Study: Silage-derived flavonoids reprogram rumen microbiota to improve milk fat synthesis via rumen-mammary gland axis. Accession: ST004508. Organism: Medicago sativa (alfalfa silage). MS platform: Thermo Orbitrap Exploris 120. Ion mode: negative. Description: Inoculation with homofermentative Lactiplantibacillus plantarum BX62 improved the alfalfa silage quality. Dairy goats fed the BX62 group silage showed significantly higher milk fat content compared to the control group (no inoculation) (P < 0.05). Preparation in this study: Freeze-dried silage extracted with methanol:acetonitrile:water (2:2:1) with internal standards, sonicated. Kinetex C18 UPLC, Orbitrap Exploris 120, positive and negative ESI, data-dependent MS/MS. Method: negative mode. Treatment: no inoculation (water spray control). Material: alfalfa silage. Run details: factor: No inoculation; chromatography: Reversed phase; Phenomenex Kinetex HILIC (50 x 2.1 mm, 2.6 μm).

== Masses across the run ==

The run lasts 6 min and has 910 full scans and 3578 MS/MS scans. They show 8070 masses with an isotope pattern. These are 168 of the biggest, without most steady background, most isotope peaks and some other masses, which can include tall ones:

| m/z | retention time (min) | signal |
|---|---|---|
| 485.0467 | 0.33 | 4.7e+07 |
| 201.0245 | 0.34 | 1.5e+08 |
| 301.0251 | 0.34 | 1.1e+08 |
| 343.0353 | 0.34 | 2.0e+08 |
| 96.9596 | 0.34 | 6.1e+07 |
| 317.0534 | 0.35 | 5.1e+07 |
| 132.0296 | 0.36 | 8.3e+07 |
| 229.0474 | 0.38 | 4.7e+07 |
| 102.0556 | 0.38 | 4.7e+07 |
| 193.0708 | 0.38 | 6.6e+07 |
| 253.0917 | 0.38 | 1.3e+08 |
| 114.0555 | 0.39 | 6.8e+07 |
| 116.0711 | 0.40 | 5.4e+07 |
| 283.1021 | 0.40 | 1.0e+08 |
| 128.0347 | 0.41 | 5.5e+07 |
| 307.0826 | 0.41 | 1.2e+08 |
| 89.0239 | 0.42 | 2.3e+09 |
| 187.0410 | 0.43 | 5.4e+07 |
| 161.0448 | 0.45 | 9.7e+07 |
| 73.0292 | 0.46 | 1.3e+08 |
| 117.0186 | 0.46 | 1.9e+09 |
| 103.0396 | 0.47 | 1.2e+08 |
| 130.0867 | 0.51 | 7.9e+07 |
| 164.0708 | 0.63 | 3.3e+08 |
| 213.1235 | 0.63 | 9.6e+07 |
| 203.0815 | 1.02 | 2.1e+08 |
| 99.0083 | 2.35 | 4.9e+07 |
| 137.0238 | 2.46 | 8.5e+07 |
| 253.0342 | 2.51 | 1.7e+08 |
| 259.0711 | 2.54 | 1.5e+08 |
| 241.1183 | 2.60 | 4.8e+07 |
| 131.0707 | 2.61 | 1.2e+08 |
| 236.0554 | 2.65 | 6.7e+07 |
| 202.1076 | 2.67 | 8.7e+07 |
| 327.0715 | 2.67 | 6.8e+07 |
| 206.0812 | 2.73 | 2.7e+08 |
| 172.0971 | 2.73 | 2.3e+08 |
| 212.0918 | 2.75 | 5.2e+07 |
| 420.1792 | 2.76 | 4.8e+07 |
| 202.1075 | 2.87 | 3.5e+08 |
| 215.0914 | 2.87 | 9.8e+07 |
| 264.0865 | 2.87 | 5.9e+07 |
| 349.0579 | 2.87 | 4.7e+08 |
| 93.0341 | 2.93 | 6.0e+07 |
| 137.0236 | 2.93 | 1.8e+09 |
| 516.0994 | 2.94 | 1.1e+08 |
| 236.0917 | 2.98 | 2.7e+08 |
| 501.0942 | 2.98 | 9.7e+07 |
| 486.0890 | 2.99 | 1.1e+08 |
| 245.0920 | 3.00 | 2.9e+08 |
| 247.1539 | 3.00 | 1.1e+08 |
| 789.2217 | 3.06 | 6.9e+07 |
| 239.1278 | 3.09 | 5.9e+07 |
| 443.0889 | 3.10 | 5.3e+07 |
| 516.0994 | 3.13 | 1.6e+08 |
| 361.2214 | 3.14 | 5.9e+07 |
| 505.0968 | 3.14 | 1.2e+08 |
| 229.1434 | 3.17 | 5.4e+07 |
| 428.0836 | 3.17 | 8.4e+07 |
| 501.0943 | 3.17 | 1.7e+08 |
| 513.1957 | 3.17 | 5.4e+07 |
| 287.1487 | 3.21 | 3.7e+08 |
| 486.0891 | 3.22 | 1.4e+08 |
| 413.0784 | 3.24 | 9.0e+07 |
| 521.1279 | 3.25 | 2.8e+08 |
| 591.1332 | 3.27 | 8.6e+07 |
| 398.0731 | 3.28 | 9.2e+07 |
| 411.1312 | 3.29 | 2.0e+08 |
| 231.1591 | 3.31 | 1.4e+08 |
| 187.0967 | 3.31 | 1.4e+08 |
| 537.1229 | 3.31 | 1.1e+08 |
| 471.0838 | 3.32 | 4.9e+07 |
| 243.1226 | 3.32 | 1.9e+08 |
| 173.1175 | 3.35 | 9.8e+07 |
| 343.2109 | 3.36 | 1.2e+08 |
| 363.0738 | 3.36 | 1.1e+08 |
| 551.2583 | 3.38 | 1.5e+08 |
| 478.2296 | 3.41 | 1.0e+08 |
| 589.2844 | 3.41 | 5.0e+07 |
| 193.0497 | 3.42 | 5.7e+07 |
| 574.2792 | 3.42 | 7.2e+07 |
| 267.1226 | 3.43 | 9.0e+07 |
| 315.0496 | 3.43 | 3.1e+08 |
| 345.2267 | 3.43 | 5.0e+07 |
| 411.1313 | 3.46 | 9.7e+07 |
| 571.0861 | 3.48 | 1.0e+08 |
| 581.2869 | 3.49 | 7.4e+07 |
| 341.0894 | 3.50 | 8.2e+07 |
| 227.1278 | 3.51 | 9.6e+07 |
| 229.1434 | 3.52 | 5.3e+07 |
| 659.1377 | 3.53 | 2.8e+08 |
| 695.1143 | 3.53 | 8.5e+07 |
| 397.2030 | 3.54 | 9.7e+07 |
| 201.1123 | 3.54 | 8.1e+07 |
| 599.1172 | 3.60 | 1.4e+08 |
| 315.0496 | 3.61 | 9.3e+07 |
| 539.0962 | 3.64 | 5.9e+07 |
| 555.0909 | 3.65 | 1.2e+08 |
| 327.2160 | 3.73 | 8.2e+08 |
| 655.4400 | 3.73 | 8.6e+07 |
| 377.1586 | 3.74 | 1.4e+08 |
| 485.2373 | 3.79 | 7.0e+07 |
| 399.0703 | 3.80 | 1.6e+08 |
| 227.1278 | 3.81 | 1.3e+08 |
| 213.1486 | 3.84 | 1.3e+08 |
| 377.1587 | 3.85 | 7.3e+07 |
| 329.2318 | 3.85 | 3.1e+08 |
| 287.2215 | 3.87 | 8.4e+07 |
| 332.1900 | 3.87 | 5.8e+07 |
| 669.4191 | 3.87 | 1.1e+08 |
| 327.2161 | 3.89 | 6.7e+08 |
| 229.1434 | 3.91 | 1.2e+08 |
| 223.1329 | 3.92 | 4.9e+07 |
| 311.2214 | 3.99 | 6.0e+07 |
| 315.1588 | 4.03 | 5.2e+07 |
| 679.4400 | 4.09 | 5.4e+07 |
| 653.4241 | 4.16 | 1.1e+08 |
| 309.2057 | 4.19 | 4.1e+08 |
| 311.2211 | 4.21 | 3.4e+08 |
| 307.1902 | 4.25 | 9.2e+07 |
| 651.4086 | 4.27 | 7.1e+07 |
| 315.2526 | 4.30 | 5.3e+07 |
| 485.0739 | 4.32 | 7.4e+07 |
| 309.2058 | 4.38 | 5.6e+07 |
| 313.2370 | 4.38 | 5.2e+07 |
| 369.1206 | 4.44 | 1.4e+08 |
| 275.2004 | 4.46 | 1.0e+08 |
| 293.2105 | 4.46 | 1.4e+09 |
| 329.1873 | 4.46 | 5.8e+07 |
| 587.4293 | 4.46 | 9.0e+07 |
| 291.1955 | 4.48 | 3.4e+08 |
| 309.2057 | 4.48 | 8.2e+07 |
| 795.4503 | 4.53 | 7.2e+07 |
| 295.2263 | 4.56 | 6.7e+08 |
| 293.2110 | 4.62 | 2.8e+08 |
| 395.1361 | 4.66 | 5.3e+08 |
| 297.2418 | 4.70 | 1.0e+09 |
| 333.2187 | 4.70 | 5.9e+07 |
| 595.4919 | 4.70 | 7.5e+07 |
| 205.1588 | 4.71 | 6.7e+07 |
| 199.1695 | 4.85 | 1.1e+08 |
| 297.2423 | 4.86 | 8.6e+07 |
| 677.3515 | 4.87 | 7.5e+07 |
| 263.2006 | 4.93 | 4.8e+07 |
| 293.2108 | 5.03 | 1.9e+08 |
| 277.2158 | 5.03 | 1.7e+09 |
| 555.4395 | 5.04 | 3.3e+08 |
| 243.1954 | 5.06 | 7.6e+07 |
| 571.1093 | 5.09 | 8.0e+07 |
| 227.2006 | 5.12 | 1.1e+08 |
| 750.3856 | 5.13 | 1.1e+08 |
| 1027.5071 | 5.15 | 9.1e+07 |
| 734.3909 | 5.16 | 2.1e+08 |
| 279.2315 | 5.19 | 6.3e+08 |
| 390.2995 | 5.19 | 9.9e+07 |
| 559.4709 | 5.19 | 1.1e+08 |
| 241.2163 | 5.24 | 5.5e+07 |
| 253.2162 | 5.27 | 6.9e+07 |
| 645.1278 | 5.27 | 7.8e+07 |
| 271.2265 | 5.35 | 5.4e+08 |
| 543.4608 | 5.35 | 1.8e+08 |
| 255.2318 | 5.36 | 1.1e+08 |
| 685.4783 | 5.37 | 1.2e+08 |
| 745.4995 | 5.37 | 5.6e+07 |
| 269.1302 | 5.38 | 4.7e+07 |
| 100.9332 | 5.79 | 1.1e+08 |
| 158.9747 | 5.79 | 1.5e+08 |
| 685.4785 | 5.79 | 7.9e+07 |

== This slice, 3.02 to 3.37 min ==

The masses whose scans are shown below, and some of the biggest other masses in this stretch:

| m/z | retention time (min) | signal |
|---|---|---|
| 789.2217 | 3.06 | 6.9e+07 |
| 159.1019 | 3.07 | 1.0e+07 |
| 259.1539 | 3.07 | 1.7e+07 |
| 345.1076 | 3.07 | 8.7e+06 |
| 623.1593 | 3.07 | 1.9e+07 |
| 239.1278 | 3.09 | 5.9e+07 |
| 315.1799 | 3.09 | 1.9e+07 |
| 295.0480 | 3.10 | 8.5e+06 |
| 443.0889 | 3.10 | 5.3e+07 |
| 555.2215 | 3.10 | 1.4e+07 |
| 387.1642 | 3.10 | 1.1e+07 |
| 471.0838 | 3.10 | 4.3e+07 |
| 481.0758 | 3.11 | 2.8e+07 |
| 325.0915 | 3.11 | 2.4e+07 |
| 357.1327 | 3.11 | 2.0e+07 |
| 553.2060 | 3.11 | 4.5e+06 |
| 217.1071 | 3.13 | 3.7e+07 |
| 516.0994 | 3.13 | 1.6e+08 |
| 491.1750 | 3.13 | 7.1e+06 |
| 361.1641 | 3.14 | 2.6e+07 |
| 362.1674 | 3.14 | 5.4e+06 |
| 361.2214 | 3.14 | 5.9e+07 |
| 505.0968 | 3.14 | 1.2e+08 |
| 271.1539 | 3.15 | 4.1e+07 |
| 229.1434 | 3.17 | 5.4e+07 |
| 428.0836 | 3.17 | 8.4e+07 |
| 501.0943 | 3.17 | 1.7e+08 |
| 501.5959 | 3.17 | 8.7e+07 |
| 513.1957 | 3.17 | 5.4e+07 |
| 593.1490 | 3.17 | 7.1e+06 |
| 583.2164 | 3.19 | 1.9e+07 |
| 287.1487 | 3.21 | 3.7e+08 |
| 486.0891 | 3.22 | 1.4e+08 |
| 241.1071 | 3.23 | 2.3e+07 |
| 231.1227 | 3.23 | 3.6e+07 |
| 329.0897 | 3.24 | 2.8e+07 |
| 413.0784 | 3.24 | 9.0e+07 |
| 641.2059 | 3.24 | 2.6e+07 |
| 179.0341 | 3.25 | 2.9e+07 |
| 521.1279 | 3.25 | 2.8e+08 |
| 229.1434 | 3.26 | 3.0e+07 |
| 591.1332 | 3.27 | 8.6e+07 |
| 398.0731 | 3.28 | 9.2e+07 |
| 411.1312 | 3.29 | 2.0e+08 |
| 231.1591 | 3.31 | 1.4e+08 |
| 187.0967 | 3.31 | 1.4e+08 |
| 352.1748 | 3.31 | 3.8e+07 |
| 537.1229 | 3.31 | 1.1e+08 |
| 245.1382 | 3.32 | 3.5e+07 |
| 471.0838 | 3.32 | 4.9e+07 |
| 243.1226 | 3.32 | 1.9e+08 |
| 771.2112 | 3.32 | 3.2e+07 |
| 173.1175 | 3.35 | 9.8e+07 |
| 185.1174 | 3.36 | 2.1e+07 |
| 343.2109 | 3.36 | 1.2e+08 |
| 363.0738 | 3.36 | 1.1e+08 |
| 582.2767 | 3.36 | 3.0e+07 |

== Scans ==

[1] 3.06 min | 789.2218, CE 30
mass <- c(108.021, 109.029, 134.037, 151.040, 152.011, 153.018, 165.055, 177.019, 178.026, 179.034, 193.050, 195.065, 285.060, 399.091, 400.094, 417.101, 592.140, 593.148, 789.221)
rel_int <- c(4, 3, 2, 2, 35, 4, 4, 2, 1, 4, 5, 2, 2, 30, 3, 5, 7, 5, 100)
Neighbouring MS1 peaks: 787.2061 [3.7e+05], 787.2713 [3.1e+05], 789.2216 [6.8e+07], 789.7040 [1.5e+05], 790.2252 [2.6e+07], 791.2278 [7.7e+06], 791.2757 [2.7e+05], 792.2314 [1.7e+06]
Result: Likely formula C37H42O19 ([M-H]-, ion C37H41O19-). Confidence 0.98. Class: Lignan glycosides.
Possible structures for C37H42O19 [M-H]- (probability): COc1cc(C(O)C(CO)Oc2ccc(C=CC(=O)OCC3(O)COC(OC4C(Oc5ccc(O)c(C(=O)O)c5)OCC(O)C4O)C3O)cc2OC)ccc1O 0.47 | COc1cc(C(O)C(CO)Oc2ccc(C=CC(=O)OCC3(O)COC(OC4C(Oc5ccc(C(=O)O)c(O)c5)OCC(O)C4O)C3O)cc2OC)ccc1O 0.04 | none of these 0.49
Peak assignments: 108.021 = C6H4O2-• | 109.029 = C6H5O2- | 151.040 = C8H7O3- | 152.011 = C7H4O4-• | 153.018 = C7H5O4- | 165.055 = C9H9O3- | 177.019 = C9H5O4- | 179.034 = C9H7O4- | 193.050 = C10H9O4- | 195.065 = C10H11O4- | 285.060 = C12H13O8- | 399.091 = C17H19O11- | 417.101 = C17H21O12- | 592.140 = C27H28O15-• | 593.148 = C27H29O15- | 789.221 = precursor

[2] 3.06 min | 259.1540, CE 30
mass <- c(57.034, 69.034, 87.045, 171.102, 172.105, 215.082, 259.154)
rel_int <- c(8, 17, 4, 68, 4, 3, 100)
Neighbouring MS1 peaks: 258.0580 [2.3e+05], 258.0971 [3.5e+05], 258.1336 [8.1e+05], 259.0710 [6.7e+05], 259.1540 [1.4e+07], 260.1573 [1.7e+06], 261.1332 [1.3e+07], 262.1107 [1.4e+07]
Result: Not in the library, but it fragments like FA 18:2;O3 offset by -68.0626 = -C5H8. 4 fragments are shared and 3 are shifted. That gives C13H24O5 ([M-H]-). The link is tentative.
Peak assignments: 57.034 = C3H5O- | 69.034 = C4H5O- | 87.045 = C4H7O2- | 171.102 = C9H15O3- loss of C4H8O2 | 259.154 = precursor

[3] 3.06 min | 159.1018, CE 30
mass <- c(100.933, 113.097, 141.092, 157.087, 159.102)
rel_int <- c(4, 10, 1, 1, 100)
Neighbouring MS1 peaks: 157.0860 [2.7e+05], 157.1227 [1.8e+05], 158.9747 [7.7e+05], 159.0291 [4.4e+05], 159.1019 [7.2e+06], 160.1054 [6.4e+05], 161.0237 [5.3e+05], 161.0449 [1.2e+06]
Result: The ion is C8H15O3-. Confidence 1.00.
Peak assignments: 113.097 = C7H13O- loss of CH2O2 | 141.092 = C8H13O2- loss of H2O | 159.102 = precursor

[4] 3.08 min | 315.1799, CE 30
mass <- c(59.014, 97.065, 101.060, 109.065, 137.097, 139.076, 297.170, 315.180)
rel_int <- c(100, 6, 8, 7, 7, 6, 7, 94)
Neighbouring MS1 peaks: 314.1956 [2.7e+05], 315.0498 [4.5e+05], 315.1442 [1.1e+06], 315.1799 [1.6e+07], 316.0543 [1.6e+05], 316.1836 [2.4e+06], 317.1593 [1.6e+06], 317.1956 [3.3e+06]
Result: Likely formula C16H28O6 ([M-H]-, ion C16H27O6-). Confidence 0.98.
Peak assignments: 59.014 = C2H3O2- | 97.065 = C6H9O- | 101.060 = C5H9O2- | 109.065 = C7H9O- | 137.097 = C9H13O- | 139.076 = C8H11O2- | 297.170 = C16H25O5- loss of H2O | 315.180 = precursor

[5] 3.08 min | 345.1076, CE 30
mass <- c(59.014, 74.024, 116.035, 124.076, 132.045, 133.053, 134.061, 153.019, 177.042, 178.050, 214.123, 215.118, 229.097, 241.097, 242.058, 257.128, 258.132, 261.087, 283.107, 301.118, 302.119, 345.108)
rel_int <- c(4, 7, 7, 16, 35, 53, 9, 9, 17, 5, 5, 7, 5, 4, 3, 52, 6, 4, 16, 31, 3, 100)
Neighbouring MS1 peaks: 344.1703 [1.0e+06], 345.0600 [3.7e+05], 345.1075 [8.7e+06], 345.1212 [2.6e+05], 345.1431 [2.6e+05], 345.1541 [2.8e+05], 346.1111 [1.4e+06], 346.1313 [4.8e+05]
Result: Likely formula C17H18N2O6 ([M-H]-, ion C17H17N2O6-). Confidence 0.85.
Peak assignments: 59.014 = C2H3O2- | 74.024 = C2H4NO2- | 116.035 = C4H6NO3- | 124.076 = C7H10NO- | 132.045 = C8H6NO- | 133.053 = C8H7NO-• | 134.061 = C8H8NO- | 153.019 = C7H5O4- | 177.042 = C9H7NO3-• | 178.050 = C9H8NO3- | 214.123 = C14H16NO- | 215.118 = C13H15N2O- | 229.097 = C13H13N2O2- | 241.097 = C14H13N2O2- | 257.128 = C15H17N2O2- loss of C2O4 | 261.087 = C13H13N2O4- loss of C4H4O2 | 283.107 = C16H15N2O3- loss of CH2O3 | 301.118 = C16H17N2O4- loss of CO2 | 345.108 = precursor

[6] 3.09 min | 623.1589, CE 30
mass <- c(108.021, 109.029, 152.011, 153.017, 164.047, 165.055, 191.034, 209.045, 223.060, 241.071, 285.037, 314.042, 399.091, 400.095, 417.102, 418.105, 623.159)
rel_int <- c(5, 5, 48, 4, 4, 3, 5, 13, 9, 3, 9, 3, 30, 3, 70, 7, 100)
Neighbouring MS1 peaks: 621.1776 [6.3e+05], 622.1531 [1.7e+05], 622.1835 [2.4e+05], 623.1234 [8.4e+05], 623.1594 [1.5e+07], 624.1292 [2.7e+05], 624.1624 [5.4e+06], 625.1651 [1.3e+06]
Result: Likely formula C28H32O16 ([M-H]-, ion C28H31O16-). Confidence 0.99. Class: Organooxygen compounds.
Possible structures for C28H32O16 [M-H]- (probability): COc1cc(C=CC(=O)OCC2(O)COC(OC3C(Oc4ccc(O)c(C(=O)O)c4)OCC(O)C3O)C2O)cc(OC)c1O (in silico) 0.14 | none of these 0.86
Peak assignments: 109.029 = C6H5O2- | 152.011 = C7H4O4-• | 165.055 = C9H9O3- | 191.034 = C10H7O4- | 209.045 = C10H9O5- | 223.060 = C11H11O5- | 241.071 = C11H13O6- | 399.091 = C17H19O11- | 417.102 = C17H21O12- | 623.159 = precursor

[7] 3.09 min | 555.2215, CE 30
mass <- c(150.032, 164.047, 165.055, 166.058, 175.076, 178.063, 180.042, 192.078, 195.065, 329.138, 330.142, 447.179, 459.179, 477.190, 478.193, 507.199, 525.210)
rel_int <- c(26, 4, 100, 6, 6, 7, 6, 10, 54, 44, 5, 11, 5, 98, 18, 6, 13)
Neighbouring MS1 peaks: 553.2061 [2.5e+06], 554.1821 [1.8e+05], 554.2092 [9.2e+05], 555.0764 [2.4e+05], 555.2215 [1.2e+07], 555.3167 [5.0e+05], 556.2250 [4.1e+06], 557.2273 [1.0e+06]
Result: Likely formula C30H36O10 ([M-H]-, ion C30H35O10-). Confidence 0.99.
Possible structures for C30H36O10 [M-H]- (probability): COc1cc(C(O)C(CO)Oc2ccc(CC3COC(c4ccc(O)c(OC)c4)C3CO)cc2OC)ccc1O 0.09 | COc1cc(CC2COC(c3ccc(OC(CO)C(O)c4ccc(O)c(OC)c4)c(OC)c3)C2CO)ccc1O 0.07 | none of these 0.84
Peak assignments: 150.032 = C8H6O3-• | 165.055 = C9H9O3- | 175.076 = C11H11O2- | 192.078 = C11H12O3-• | 195.065 = C10H11O4- | 329.138 = C19H21O5- | 447.179 = C27H27O6- | 459.179 = C28H27O6- | 477.190 = C28H29O7- loss of C2H6O3 | 507.199 = C29H31O8- loss of CH4O2 | 525.210 = C29H33O9- loss of CH2O

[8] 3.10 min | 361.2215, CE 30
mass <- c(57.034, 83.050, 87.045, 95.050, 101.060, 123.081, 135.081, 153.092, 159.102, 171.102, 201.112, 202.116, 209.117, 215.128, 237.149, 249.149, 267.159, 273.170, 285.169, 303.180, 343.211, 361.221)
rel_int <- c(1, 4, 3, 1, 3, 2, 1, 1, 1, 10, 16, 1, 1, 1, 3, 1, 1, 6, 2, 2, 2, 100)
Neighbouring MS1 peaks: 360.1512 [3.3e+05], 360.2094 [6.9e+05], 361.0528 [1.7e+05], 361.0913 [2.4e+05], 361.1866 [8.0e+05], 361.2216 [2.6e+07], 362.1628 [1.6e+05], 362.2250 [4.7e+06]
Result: Likely formula C18H34O7 ([M-H]-, ion C18H33O7-). Confidence 0.98.
Peak assignments: 57.034 = C3H5O- | 83.050 = C5H7O- | 87.045 = C4H7O2- | 95.050 = C6H7O- | 101.060 = C5H9O2- | 123.081 = C8H11O- | 135.081 = C9H11O- | 153.092 = C9H13O2- | 159.102 = C8H15O3- | 171.102 = C9H15O3- | 201.112 = C10H17O4- | 215.128 = C11H19O4- | 249.149 = C15H21O3- | 267.159 = C15H23O4- | 273.170 = C14H25O5- loss of C4H8O2 | 285.169 = C15H25O5- loss of C3H8O2 | 303.180 = C15H27O6- loss of C3H6O | 343.211 = C18H31O6- loss of H2O | 361.221 = precursor

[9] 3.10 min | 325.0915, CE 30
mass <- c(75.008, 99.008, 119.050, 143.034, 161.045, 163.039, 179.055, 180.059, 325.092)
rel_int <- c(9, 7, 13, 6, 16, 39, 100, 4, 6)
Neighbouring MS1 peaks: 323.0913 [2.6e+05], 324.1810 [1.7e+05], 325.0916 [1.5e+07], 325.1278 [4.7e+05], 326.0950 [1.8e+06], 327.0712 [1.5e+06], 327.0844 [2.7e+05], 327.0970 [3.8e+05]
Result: Likely formula C15H18O8 ([M-H]-, ion C15H17O8-). Confidence 1.00.
Peak assignments: 75.008 = C2H3O3- | 99.008 = C4H3O3- | 119.050 = C8H7O- | 143.034 = C6H7O4- | 161.045 = C6H9O5- | 163.039 = C9H7O3- | 179.055 = C6H11O6- | 325.092 = precursor

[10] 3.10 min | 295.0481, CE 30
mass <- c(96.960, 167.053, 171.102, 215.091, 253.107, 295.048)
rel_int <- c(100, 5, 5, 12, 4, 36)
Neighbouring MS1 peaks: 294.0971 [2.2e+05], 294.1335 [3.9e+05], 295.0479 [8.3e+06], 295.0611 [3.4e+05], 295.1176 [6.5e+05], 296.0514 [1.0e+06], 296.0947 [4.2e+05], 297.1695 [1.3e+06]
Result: Likely formula C10H16O8S ([M-H]-, ion C10H15O8S-). Confidence 0.99.
Peak assignments: 96.960 = HO4S- | 171.102 = C9H15O3- | 215.091 = C10H15O5- loss of SO3 | 295.048 = precursor

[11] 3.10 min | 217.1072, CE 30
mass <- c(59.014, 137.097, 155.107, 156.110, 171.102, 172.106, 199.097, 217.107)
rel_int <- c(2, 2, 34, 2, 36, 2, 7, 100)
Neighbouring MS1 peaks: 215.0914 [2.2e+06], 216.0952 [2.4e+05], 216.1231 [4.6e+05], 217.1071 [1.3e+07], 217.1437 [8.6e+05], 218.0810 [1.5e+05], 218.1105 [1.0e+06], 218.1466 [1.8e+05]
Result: Level 3: C10H18O5 | [M-H]- | 4-hydroxydecanedioic acid or isomer | O=C(O)CCCCCC(O)CCC(=O)O.
Peak assignments: 137.097 = C9H13O- loss of CH4O4 | 155.107 = C9H15O2- loss of CH2O3 | 171.102 = C9H15O3- loss of CH2O2 | 199.097 = C10H15O4- loss of H2O | 217.107 = precursor

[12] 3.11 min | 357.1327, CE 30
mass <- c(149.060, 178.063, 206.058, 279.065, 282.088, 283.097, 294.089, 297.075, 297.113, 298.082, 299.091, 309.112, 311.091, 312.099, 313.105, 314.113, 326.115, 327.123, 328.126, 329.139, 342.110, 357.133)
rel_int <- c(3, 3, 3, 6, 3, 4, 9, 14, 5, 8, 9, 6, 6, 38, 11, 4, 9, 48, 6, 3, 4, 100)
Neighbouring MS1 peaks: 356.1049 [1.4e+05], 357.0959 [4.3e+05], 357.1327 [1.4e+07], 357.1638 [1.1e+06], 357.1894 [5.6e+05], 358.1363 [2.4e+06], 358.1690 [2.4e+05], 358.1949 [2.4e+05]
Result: The ion is C20H21O6-. Confidence 1.00.
Peak assignments: 149.060 = C9H9O2- | 279.065 = C17H11O4- | 283.097 = C17H15O4- loss of C3H6O2 | 294.089 = C18H14O4-• | 297.075 = C17H13O5- loss of C3H8O | 297.113 = C18H17O4- loss of C2H4O2 | 299.091 = C17H15O5- loss of C3H6O | 309.112 = C19H17O4- loss of CH4O2 | 311.091 = C18H15O5- loss of C2H6O | 312.099 = C18H16O5-• | 326.115 = C19H18O5-• | 327.123 = C19H19O5- loss of CH2O | 329.139 = C19H21O5- loss of CO | 357.133 = precursor

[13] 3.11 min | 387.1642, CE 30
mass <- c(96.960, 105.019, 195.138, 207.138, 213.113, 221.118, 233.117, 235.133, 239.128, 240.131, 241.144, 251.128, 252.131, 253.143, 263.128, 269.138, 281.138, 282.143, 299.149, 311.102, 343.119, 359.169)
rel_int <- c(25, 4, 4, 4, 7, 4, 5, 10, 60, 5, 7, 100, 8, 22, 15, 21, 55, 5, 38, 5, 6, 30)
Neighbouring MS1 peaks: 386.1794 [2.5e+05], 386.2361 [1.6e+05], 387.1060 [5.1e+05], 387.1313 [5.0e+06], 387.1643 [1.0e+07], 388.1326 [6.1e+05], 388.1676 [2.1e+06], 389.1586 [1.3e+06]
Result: Tentative composition C18H27O9-. Confidence 0.76.
Peak assignments: 105.019 = C3H5O4- | 195.138 = C12H19O2- | 207.138 = C13H19O2- | 213.113 = C11H17O4- | 221.118 = C13H17O3- | 233.117 = C14H17O3- | 235.133 = C14H19O3- | 239.128 = C13H19O4- | 241.144 = C13H21O4- | 251.128 = C14H19O4- | 253.143 = C14H21O4- | 263.128 = C15H19O4- | 269.138 = C14H21O5- | 281.138 = C15H21O5- | 299.149 = C15H23O6- loss of C3H4O3 | 359.169 = C17H27O8- loss of CO

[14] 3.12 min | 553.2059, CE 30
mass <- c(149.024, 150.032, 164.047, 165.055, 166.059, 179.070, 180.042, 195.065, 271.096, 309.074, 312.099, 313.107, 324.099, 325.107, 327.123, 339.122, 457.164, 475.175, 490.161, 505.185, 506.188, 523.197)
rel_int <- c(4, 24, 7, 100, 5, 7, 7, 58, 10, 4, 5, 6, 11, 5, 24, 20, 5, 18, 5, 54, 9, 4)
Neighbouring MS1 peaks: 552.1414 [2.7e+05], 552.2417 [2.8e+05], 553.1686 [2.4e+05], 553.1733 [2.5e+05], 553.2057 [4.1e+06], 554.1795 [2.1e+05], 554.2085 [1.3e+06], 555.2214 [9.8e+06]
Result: Likely formula C30H34O10 ([M-H]-, ion C30H33O10-). Confidence 0.99.
Possible structures for C30H34O10 [M-H]- (probability): COc1cc(C(O)C(CO)Oc2ccc(C3Oc4c(OC)cc(C=CCO)cc4C3CO)cc2OC)ccc1O 0.38 | COc1cc(CC2(O)COC(c3cc4c(c(OC)c3)OC(CO)(c3ccc(O)c(OC)c3)C4)C2CO)ccc1O 0.04 | Lappaol E, COc1cc(CC2C(=O)OCC2Cc2ccc(OC(CO)C(O)c3ccc(O)c(OC)c3)c(OC)c2)ccc1O 0.04 | none of these 0.54
Peak assignments: 149.024 = C8H5O3- | 150.032 = C8H6O3-• | 165.055 = C9H9O3- | 179.070 = C10H11O3- | 195.065 = C10H11O4- | 271.096 = C16H15O4- | 313.107 = C18H17O5- | 324.099 = C19H16O5-• | 325.107 = C19H17O5- | 327.123 = C19H19O5- | 339.122 = C20H19O5- | 457.164 = C28H25O6- | 475.175 = C28H27O7- loss of C2H6O3 | 505.185 = C29H29O8- loss of CH4O2

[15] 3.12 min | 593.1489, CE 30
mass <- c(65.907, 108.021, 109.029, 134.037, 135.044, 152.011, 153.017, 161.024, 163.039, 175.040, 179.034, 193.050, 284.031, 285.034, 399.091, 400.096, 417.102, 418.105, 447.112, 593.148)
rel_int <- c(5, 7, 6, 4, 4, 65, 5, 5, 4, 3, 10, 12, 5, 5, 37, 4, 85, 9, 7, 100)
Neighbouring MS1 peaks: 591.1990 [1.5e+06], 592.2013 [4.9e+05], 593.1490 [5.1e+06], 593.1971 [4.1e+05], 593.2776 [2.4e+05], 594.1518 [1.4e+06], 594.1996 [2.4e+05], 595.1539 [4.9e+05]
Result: Likely formula C27H30O15 ([M-H]-, ion C27H29O15-). Confidence 0.93. Class: Organooxygen compounds.
Possible structures for C27H30O15 [M-H]- (probability): COc1cc(C=CC(=O)OCC2(O)COC(OC3C(Oc4ccc(O)c(C(=O)O)c4)OCC(O)C3O)C2O)ccc1O (in silico) 0.10 | none of these 0.90
Peak assignments: 109.029 = C6H5O2- | 135.044 = C8H7O2- | 152.011 = C7H4O4-• | 161.024 = C9H5O3- | 163.039 = C9H7O3- | 175.040 = C10H7O3- | 179.034 = C9H7O4- | 193.050 = C10H9O4- | 399.091 = C17H19O11- | 417.102 = C17H21O12- | 447.112 = C18H23O13- | 593.148 = precursor

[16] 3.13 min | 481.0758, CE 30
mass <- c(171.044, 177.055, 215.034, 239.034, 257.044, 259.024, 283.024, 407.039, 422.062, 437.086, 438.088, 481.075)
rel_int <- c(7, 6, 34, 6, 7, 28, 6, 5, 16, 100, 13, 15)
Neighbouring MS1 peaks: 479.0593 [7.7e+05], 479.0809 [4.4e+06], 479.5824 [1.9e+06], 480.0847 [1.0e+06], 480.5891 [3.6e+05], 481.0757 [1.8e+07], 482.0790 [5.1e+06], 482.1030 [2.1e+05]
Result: Likely formula C24H18O11 ([M-H]-, ion C24H17O11-). Confidence 0.99.
Peak assignments: 171.044 = C11H7O2- | 177.055 = C10H9O3- | 215.034 = C12H7O4- | 257.044 = C14H9O5- | 259.024 = C13H7O6- | 407.039 = C21H11O9- loss of C3H6O2 | 422.062 = C22H14O9-• | 437.086 = C23H17O9- loss of CO2 | 481.075 = precursor

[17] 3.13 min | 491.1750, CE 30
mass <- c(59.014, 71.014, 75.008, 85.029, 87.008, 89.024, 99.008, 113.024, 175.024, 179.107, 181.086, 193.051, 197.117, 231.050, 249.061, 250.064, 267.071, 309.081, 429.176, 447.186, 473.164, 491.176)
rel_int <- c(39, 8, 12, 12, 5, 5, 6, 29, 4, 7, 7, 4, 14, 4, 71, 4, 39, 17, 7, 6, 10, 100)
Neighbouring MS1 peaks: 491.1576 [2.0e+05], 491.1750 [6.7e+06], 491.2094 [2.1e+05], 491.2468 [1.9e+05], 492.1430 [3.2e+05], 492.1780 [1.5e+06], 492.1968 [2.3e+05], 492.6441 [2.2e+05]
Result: Likely formula C21H32O13 ([M-H]-, ion C21H31O13-). Confidence 0.99.
Peak assignments: 59.014 = C2H3O2- | 71.014 = C3H3O2- | 75.008 = C2H3O3- | 85.029 = C4H5O2- | 87.008 = C3H3O3- | 89.024 = C3H5O3- | 99.008 = C4H3O3- | 113.024 = C5H5O3- | 175.024 = C6H7O6- | 179.107 = C11H15O2- | 181.086 = C10H13O3- | 193.051 = C10H9O4- | 197.117 = C11H17O3- | 231.050 = C9H11O7- | 249.061 = C9H13O8- | 267.071 = C9H15O9- | 309.081 = C11H17O10- | 429.176 = C20H29O10- loss of CH2O3 | 447.186 = C20H31O11- loss of CO2 | 473.164 = C21H29O12- loss of H2O | 491.176 = precursor

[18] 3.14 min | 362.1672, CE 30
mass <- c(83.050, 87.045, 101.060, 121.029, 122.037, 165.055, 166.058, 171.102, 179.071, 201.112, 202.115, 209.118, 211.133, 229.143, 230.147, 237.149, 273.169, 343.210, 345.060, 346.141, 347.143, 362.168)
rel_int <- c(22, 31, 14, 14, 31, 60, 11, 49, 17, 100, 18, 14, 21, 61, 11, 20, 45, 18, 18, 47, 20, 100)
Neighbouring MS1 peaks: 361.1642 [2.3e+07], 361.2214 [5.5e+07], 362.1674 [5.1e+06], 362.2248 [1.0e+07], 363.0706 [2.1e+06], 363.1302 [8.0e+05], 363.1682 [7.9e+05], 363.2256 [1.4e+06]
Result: [M-H]- of C20H26O6; probably Secoisolariciresinol, COc1cc(CC(CO)C(CO)Cc2ccc(O)c(OC)c2)ccc1O or a near isomer. What was isolated is the M+1 isotope of that ion. Confidence 0.89. The spectrum may be mixed.

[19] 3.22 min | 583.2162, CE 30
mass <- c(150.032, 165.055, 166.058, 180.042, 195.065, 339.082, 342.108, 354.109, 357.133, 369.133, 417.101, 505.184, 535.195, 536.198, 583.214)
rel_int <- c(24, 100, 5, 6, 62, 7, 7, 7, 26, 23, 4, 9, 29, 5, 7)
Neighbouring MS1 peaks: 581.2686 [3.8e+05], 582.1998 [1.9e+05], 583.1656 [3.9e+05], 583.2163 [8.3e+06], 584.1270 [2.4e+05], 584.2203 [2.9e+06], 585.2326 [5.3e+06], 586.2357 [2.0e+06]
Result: Tentatively buddlenol B, COc1cc(C(O)C(CO)Oc2c(OC)cc(C3Oc4c(OC)cc(C=CCO)cc4C3CO)cc2OC)ccc1O or a related isomer (C31H36O11, [M-H]-). Confidence 0.51.
Possible structures for C31H36O11 [M-H]- (probability): buddlenol B, COc1cc(C(O)C(CO)Oc2c(OC)cc(C3Oc4c(OC)cc(C=CCO)cc4C3CO)cc2OC)ccc1O 0.35 | Ficusesquilignan A, COc1cc(C(O)C(CO)Oc2ccc(C3OCC4C(c5cc(OC)c(O)c(OC)c5)OCC34)cc2OC)ccc1O 0.03 | none of these 0.62
Peak assignments: 150.032 = C8H6O3-• | 165.055 = C9H9O3- | 195.065 = C10H11O4- | 357.133 = C20H21O6- | 369.133 = C21H21O6- | 505.184 = C29H29O8- loss of C2H6O3 | 535.195 = C30H31O9- loss of CH4O2 | 583.214 = precursor

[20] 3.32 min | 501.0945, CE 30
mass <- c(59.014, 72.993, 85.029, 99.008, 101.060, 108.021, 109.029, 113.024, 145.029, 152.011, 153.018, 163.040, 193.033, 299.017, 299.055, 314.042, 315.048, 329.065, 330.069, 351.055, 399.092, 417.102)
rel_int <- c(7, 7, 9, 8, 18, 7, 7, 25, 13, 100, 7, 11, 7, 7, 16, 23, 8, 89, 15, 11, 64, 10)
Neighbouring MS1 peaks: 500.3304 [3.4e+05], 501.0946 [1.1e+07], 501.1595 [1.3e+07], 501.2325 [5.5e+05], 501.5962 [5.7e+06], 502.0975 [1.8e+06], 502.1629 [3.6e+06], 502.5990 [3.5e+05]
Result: By mass alone: 113.024 C5H5O3-, 109.029 C6H5O2-, 101.060 C5H9O2-, 99.008 C4H3O3-, 85.029 C4H5O2-, 72.993 C2HO3-, 59.014 C2H3O2-. The spectrum may be mixed.

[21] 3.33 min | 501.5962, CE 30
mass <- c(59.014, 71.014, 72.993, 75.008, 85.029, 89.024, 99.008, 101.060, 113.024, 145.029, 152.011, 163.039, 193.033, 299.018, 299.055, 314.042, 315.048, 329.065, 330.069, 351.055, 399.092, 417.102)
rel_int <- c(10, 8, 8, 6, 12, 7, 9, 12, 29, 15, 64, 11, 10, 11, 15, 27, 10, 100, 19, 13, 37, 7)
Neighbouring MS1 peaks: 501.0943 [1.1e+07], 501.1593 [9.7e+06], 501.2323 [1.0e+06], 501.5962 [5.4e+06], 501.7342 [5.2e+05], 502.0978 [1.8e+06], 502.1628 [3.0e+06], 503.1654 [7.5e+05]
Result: By mass alone: 113.024 C5H5O3-, 101.060 C5H9O2-, 99.008 C4H3O3-, 89.024 C3H5O3-, 85.029 C4H5O2-, 75.008 C2H3O3-, 72.993 C2HO3-, 71.014 C3H3O2-, 59.014 C2H3O2-. The spectrum may be mixed.

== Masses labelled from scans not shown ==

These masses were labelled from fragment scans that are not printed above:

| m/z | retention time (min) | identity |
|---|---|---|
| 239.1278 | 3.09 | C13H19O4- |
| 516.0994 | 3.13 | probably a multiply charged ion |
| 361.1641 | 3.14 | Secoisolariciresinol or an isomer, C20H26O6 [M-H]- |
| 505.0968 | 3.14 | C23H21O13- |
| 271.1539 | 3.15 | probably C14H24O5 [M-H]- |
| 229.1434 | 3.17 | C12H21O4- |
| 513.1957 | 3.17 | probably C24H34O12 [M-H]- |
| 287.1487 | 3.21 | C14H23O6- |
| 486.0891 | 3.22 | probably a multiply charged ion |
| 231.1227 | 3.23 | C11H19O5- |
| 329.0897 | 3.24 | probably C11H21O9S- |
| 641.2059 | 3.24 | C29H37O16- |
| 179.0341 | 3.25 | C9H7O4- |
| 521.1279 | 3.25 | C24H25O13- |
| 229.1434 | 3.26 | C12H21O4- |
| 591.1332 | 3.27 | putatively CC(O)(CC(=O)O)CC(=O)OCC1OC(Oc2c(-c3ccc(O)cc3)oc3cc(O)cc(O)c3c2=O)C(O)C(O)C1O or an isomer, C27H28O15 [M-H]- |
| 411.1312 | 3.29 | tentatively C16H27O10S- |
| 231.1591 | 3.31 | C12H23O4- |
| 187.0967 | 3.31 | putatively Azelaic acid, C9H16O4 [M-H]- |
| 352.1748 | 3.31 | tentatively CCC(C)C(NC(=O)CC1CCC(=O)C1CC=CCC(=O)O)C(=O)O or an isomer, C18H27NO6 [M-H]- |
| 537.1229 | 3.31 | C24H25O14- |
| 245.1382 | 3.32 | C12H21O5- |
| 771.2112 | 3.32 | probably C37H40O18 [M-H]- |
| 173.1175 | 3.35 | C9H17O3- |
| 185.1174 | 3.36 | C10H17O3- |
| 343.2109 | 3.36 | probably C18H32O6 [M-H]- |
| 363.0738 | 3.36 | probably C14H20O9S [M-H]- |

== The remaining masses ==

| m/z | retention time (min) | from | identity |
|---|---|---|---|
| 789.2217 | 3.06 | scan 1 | probably C37H42O19 [M-H]- |
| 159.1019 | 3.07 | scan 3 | C8H15O3- |
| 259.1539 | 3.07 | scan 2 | probably C13H24O5 [M-H]- |
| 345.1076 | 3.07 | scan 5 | probably C17H18N2O6 [M-H]- |
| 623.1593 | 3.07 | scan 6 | probably C28H32O16 [M-H]- |
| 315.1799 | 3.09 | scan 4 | probably C16H28O6 [M-H]- |
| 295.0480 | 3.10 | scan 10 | probably C10H16O8S [M-H]- |
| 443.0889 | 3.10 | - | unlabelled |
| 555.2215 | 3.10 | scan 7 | probably C30H36O10 [M-H]- |
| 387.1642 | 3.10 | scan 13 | tentatively C18H27O9- |
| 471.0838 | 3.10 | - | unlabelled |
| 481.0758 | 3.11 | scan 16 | probably C24H18O11 [M-H]- |
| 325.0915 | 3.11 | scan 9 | probably C15H18O8 [M-H]- |
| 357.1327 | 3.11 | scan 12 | C20H21O6- |
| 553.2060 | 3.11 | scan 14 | probably C30H34O10 [M-H]- |
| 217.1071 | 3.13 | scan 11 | tentatively 4-hydroxydecanedioic acid or an isomer, C10H18O5 [M-H]- |
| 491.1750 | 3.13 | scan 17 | probably C21H32O13 [M-H]- |
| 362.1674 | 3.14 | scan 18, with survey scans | probably an isotope peak of 361.1641 |
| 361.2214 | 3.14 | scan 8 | probably C18H34O7 [M-H]- |
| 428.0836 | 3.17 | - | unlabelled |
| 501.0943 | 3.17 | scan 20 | unlabelled |
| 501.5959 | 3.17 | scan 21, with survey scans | probably an isotope peak of 501.0943 |
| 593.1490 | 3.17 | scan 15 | probably C27H30O15 [M-H]- |
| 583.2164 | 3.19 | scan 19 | tentatively buddlenol B or an isomer, C31H36O11 [M-H]- |
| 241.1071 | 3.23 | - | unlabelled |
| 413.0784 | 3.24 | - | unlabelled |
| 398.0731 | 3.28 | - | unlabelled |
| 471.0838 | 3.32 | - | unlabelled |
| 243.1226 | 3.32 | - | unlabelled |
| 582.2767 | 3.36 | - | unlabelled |